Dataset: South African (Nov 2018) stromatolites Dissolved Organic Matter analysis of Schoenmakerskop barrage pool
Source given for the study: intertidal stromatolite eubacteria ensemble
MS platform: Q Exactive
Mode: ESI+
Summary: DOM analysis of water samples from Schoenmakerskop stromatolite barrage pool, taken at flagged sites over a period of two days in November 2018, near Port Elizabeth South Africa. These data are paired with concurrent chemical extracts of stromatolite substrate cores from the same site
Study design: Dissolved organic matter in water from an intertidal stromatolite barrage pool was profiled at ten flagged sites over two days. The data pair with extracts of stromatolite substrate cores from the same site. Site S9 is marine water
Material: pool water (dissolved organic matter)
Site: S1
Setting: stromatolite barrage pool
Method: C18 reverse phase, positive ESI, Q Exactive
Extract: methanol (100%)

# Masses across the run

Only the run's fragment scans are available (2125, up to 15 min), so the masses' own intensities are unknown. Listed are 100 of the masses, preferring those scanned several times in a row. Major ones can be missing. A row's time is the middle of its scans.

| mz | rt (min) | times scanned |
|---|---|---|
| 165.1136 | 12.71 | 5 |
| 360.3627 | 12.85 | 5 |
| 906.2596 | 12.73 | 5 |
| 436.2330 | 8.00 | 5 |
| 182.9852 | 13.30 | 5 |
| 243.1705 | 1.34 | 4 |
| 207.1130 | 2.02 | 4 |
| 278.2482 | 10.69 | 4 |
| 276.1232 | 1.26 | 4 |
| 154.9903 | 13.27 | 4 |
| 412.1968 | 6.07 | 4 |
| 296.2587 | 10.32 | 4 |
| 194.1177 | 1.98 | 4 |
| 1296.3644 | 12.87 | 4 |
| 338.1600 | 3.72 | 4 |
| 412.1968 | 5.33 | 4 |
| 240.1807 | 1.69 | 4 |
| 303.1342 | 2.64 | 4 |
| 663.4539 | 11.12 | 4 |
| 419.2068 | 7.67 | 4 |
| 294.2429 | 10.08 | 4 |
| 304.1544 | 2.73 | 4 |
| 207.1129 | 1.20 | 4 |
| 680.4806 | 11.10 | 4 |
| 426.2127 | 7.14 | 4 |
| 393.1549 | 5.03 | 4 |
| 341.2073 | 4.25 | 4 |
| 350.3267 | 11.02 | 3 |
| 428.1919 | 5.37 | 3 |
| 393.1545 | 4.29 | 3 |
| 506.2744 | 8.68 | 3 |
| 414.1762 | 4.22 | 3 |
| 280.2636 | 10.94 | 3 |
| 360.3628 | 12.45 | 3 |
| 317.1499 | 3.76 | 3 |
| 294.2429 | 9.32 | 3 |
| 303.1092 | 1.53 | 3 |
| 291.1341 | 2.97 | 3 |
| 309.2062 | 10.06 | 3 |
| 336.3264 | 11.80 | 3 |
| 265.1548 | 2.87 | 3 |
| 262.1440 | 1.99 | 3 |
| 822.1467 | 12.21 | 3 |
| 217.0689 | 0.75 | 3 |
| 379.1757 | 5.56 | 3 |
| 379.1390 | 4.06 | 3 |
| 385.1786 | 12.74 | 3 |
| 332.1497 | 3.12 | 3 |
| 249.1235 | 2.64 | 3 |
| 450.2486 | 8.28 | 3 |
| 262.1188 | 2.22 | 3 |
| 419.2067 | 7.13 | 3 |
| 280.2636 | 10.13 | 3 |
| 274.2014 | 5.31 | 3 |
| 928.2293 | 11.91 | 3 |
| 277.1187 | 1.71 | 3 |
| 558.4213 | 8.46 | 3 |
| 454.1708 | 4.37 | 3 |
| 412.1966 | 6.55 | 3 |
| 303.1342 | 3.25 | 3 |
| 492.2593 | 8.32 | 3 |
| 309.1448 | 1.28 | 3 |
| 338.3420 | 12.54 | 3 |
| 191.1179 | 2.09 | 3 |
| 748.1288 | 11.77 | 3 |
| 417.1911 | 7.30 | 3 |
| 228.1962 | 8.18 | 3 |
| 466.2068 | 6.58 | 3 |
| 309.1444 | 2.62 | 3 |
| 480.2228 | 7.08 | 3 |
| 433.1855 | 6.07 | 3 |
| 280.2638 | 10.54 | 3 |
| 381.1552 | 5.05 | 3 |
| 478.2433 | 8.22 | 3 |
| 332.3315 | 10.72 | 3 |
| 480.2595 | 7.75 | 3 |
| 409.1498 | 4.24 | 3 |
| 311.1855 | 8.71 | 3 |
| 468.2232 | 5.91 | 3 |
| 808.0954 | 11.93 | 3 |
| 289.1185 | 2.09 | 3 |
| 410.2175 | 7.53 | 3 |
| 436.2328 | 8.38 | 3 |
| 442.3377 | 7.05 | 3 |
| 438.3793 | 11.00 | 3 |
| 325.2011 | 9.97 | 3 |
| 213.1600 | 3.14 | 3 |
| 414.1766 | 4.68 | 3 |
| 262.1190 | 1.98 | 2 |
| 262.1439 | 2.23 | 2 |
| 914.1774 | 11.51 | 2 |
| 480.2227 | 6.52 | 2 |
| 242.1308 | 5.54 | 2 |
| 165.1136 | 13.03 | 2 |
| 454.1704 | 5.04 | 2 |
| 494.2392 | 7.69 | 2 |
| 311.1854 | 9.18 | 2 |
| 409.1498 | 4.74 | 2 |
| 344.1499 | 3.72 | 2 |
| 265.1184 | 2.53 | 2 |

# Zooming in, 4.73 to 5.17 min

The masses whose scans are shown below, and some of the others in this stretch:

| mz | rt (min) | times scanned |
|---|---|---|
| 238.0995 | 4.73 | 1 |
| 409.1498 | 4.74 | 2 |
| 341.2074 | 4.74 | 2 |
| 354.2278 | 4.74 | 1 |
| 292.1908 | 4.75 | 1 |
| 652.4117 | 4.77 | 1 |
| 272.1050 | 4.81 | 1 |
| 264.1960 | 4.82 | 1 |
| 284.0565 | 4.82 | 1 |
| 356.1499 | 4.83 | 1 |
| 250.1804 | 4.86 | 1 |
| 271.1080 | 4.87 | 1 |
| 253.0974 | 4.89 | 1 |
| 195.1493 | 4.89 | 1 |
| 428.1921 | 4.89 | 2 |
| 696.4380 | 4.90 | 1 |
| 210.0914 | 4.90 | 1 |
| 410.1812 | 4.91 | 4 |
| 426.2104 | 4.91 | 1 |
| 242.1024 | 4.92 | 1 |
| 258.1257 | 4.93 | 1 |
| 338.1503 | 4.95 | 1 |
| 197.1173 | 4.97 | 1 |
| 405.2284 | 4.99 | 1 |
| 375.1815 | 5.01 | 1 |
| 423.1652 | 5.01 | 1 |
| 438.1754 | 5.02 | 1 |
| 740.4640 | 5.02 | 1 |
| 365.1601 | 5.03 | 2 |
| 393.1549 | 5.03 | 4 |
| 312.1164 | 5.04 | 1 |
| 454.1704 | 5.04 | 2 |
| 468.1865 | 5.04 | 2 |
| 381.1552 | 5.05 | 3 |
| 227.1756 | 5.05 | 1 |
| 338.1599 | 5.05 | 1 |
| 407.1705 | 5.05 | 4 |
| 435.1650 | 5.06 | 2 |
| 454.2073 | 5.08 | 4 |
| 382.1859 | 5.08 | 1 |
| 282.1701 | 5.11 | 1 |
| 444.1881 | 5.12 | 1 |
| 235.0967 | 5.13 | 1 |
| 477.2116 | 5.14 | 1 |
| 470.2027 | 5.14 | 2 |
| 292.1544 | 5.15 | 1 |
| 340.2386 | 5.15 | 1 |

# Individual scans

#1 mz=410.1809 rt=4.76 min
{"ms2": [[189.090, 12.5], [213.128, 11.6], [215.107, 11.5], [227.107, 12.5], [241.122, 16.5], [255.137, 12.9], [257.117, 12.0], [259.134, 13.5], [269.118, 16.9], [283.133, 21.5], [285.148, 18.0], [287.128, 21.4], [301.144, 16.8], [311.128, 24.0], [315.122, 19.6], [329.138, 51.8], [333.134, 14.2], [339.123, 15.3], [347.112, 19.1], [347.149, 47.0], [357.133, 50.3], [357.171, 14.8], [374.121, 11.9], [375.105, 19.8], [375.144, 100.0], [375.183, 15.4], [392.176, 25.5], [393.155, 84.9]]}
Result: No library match. Candidate ion formulas, none certain: C20H28NO8+ 0.81. The first would be C20H24O8 as [M+NH4]+. Neutral losses: NH3 to 393.155, H2O + NH3 to 375.144.

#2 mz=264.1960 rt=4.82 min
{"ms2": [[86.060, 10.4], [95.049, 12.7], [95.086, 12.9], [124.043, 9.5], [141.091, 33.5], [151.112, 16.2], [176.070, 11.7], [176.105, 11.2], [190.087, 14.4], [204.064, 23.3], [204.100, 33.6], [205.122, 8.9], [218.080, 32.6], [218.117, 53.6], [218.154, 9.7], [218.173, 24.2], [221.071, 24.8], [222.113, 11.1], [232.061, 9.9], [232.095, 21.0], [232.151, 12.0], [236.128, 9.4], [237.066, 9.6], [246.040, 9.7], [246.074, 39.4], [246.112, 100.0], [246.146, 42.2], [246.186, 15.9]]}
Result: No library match. No confident formula. Neutral losses: H2O to 246.186. By mass alone: 151.112 C10H15O+, 141.091 C8H13O2+, 95.086 C7H11+, 95.049 C6H7O+, 86.060 C4H8NO+.

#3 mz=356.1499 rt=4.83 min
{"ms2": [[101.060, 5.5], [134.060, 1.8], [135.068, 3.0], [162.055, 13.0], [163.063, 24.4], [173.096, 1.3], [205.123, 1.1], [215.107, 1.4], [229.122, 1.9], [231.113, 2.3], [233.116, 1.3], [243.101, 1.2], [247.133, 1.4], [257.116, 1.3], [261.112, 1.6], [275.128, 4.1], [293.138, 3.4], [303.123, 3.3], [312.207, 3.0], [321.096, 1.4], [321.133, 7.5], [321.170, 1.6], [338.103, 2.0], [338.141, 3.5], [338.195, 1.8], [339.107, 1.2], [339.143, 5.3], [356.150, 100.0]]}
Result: Reads as calcium adduct ion (CaC14H26N3O5+).

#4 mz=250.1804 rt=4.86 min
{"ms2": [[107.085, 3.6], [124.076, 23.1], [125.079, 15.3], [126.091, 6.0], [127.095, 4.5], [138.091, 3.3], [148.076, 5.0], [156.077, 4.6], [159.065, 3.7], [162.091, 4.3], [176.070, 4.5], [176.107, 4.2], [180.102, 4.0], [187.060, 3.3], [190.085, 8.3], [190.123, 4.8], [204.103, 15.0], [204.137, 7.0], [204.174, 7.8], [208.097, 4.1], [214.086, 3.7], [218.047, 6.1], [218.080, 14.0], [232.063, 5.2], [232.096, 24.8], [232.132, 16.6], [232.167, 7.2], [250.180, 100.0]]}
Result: Ion formula probably C15H24NO2+.

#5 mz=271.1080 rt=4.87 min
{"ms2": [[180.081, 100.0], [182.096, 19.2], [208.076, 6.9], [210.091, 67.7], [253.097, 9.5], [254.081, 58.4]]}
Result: [M+H]+ of 10,11-Dihydro-10,11-dihydroxycarbamazepine (C15H14N2O3); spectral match. c1cccc2c1C(O)C(O)c1ccccc1N2C(N)=O Isomers are not excluded.

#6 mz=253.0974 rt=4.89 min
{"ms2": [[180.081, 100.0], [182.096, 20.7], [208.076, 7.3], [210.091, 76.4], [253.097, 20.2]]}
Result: Elutes with scan 5, and together they fit one molecule, C15H14N2O3, as [M+H]+ there and [M+H-H2O]+ here. From this scan alone: Tentatively Oxcarbazepine, NC(=O)N1c2ccccc2CC(=O)c2ccccc21 (C15H12N2O2, [M+H]+).
Ranked candidates for C15H12N2O2 [M+H]+: 0.61 Oxcarbazepine, NC(=O)N1c2ccccc2CC(=O)c2ccccc21; 0.19 Carbamazepine-10,11-epoxide, NC(=O)N1c2ccccc2C2OC2c2ccccc21; 0.20 other

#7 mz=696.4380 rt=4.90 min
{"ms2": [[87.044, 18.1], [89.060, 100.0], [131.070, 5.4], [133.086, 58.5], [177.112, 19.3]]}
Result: Likely HO-PEG15-OH, OCCOCCOCCOCCOCCOCCOCCOCCOCCOCCOCCOCCOCCOCCOCCO (C30H62O16, [M+NH4]+).
Ranked candidates for C30H62O16 [M+NH4]+: 0.89 HO-PEG15-OH, OCCOCCOCCOCCOCCOCCOCCOCCOCCOCCOCCOCCOCCOCCOCCO; 0.11 other

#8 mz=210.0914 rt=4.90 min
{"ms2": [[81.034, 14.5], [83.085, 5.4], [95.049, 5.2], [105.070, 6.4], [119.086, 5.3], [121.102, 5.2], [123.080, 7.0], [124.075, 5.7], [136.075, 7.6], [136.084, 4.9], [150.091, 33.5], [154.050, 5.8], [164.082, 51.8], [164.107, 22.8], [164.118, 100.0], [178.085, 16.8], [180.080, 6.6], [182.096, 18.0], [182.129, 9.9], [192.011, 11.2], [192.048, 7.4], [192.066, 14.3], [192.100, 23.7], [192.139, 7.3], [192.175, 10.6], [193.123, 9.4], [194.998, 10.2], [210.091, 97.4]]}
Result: The ion is C14H12NO+. A better scan would help confirm this.

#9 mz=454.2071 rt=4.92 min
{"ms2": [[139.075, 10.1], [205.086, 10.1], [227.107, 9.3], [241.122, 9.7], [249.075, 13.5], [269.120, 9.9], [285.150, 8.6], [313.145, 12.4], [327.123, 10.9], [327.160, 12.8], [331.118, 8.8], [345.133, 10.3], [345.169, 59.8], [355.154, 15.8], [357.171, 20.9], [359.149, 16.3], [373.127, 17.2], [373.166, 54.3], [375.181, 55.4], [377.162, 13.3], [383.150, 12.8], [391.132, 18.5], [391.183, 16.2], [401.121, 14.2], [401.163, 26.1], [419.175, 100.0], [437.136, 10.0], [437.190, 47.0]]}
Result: Ion C22H32NO9+, likely [M+NH4]+ of C22H28O9; structure open.

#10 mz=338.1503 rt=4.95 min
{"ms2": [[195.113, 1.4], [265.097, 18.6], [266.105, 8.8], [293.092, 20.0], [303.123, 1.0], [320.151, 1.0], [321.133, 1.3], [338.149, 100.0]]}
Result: Tentatively Zolpidem carboxylic acid, Cc1ccc2nc(-c3ccc(C(=O)O)cc3)c(CC(=O)N(C)C)n2c1 (C19H19N3O3, [M+H]+).
Ranked candidates for C19H19N3O3 [M+H]+: 0.70 Zolpidem carboxylic acid, Cc1ccc2nc(-c3ccc(C(=O)O)cc3)c(CC(=O)N(C)C)n2c1; 0.09 Cc1ccc(-c2nc3ccc(C(=O)O)cn3c2CC(=O)N(C)C)cc1; 0.21 other

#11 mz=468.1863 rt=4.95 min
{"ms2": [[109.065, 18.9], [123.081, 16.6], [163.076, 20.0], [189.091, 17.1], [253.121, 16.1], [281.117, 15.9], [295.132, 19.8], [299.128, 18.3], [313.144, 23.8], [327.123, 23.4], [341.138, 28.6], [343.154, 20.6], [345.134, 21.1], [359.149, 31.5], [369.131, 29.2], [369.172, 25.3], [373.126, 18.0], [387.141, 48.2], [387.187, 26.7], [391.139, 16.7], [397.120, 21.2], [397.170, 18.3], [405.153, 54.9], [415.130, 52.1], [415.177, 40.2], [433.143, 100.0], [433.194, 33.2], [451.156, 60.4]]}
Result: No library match. No confident formula. By mass alone: 123.081 C8H11O+, 109.065 C7H9O+.

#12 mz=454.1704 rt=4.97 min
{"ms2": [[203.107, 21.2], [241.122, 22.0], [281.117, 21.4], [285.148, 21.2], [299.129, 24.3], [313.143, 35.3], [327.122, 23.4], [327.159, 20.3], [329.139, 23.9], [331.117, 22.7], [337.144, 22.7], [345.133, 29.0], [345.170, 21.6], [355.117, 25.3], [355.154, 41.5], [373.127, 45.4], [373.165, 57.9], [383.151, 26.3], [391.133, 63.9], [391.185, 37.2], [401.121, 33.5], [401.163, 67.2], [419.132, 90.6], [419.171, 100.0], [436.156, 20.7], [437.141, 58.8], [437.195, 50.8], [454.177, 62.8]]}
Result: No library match. No confident formula. Neutral losses: H2O + NH3 to 419.132.

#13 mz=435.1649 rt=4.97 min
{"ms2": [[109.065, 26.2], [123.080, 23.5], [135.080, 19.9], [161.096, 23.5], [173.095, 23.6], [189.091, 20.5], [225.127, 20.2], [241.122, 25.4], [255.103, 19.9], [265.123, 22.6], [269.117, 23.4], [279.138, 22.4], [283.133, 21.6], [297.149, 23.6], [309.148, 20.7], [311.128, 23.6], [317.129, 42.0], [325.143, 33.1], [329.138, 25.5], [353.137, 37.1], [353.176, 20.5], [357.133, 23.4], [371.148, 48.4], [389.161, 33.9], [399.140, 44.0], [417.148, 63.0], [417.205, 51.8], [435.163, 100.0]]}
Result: Ion formula probably C22H27O9+.

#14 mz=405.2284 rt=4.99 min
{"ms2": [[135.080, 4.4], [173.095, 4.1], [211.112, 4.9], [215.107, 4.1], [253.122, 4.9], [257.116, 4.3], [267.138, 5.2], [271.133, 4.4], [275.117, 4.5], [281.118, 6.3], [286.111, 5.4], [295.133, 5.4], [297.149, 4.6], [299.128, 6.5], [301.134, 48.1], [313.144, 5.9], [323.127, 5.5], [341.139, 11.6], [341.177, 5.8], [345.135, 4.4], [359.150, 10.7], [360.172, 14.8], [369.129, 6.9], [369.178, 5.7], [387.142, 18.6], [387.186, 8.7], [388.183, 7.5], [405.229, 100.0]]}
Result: Reads as metal adduct ion.

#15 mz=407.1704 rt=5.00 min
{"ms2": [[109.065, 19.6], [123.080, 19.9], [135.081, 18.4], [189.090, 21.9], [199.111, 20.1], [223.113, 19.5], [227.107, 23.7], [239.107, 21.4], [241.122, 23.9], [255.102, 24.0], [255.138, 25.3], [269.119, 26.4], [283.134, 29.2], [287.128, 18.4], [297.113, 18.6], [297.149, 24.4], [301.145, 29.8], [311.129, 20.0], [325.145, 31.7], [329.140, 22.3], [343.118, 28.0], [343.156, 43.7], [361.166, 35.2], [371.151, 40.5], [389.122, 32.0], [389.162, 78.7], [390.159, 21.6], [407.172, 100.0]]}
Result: Ion C21H27O8+, likely [M+H]+ of C21H26O8; structure open.

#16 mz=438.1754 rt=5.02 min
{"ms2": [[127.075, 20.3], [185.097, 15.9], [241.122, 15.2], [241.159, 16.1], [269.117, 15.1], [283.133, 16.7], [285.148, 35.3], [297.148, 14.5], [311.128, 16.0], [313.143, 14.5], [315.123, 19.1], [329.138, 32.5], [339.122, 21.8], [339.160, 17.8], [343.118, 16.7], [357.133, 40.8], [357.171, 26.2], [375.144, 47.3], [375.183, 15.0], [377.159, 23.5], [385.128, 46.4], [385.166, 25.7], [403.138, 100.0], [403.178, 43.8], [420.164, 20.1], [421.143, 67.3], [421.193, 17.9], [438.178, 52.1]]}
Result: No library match. No confident formula. Neutral losses: H2O to 420.164, H2O + NH3 to 403.138. By mass alone: 127.075 C7H11O2+.

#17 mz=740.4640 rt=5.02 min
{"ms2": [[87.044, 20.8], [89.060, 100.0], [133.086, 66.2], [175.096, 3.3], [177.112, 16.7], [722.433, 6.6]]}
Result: Likely HO-PEG16-OH, OCCOCCOCCOCCOCCOCCOCCOCCOCCOCCOCCOCCOCCOCCOCCOCCO (C32H66O17, [M+NH4]+).
Ranked candidates for C32H66O17 [M+NH4]+: 0.83 HO-PEG16-OH, OCCOCCOCCOCCOCCOCCOCCOCCOCCOCCOCCOCCOCCOCCOCCOCCO; 0.17 other

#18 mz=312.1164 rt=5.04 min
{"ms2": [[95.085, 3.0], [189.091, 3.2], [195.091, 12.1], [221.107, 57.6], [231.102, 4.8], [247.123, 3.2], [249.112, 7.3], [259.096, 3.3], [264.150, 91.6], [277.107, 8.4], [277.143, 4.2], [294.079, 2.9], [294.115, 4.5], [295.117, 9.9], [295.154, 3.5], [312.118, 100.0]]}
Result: Likely 6-piperazin-1-ylbenzo[b][1,4]benzothiazepine 11-oxide, O=S1c2ccccc2N=C(N2CCNCC2)c2ccccc21 (C17H17N3OS, [M+H]+).
Ranked candidates for C17H17N3OS [M+H]+: 0.71 6-piperazin-1-ylbenzo[b][1,4]benzothiazepine 11-oxide, O=S1c2ccccc2N=C(N2CCNCC2)c2ccccc21; 0.29 other

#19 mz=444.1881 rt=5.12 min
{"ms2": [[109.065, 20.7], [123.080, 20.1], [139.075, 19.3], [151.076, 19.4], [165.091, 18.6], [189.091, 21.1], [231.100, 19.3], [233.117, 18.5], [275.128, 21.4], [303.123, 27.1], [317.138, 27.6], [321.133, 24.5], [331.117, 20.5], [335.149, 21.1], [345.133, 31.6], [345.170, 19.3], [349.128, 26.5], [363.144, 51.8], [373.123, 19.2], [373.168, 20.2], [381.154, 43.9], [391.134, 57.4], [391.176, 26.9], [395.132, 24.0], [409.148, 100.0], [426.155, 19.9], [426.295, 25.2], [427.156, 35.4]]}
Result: Reads as metal adduct ion.

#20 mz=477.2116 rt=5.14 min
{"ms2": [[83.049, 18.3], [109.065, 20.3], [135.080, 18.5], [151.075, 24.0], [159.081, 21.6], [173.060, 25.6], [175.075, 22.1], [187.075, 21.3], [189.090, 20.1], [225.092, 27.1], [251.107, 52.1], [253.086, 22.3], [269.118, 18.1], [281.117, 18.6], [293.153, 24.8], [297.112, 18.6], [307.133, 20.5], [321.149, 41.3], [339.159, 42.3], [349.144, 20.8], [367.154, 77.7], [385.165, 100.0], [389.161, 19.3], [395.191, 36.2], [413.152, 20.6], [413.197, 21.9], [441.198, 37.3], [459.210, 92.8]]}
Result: Ion C25H33O9+, likely [M+H]+ of C25H32O9; structure open.

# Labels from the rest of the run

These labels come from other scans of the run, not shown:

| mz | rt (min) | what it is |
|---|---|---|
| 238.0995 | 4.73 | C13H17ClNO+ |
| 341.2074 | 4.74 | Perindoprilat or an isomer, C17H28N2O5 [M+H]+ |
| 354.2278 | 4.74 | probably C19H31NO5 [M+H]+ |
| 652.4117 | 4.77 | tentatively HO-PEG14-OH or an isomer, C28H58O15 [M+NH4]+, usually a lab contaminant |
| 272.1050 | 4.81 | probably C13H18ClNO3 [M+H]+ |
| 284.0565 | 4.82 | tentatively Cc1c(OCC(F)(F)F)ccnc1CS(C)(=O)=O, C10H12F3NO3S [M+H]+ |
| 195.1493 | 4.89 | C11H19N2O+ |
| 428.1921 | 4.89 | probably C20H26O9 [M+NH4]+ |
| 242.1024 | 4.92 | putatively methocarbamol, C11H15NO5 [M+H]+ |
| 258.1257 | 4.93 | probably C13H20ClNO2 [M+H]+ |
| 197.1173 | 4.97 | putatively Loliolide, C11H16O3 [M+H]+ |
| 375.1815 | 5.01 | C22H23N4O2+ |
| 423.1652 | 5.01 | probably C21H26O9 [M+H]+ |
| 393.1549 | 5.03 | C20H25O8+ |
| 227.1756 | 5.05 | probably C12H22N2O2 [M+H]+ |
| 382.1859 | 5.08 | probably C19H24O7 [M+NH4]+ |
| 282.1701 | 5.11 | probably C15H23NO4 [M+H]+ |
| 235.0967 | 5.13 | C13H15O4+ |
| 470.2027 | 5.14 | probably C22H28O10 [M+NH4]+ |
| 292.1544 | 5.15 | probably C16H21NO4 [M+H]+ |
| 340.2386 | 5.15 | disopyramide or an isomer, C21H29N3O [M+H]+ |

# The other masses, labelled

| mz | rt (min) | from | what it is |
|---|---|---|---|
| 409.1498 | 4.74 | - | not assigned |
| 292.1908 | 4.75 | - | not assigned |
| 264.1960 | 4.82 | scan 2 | not assigned |
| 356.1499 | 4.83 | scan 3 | probably a calcium adduct ion |
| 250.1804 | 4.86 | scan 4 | tentatively C15H24NO2+ |
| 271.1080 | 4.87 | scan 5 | putatively 10,11-Dihydro-10,11-dihydroxycarbamazepine, C15H14N2O3 [M+H]+ |
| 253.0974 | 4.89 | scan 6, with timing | tentatively Oxcarbazepine, C15H12N2O2 [M+H]+, though it may just be [M+H-H2O]+ of the molecule that gives 271.1080 (putatively 10,11-Dihydro-10,11-dihydroxycarbamazepine) |
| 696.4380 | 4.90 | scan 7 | likely HO-PEG15-OH, C30H62O16 [M+NH4]+, usually a lab contaminant |
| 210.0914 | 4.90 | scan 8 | probably C14H12NO+ |
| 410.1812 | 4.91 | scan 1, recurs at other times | not assigned (perhaps background, or a peak's tail) |
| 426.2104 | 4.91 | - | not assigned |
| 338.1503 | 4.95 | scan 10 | tentatively Zolpidem carboxylic acid, C19H19N3O3 [M+H]+ |
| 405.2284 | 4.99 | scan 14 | probably a metal adduct ion |
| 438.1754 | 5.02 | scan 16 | not assigned |
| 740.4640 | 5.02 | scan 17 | likely HO-PEG16-OH, C32H66O17 [M+NH4]+, usually a lab contaminant |
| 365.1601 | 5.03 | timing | probably [M+H]+ of the molecule that gives 382.1859 (C19H24O7) |
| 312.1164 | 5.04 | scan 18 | likely 6-piperazin-1-ylbenzo[b][1,4]benzothiazepine 11-oxide, C17H17N3OS [M+H]+ |
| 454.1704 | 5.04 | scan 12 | not assigned |
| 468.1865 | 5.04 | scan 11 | not assigned |
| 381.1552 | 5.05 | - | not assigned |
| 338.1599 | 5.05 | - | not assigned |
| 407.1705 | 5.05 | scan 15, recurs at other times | probably C21H26O8 [M+H]+ (perhaps background, or a peak's tail) |
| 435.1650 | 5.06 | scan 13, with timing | probably [M+H-H2O]+ of the molecule that gives 470.2027 (C22H28O10) |
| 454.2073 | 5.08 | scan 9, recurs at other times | probably C22H28O9 [M+NH4]+ (perhaps background, or a peak's tail) |
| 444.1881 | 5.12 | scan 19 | probably a metal adduct ion |
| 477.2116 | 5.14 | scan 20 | probably C25H32O9 [M+H]+ |

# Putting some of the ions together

- At 5.08 min, 2 masses probably come from one molecule, C19H24O7: 382.1859 [M+NH4]+ and 365.1601 [M+H]+.
- At 5.14 min, 2 masses probably come from one molecule, C22H28O10: 470.2027 [M+NH4]+ and 435.1650 [M+H-H2O]+.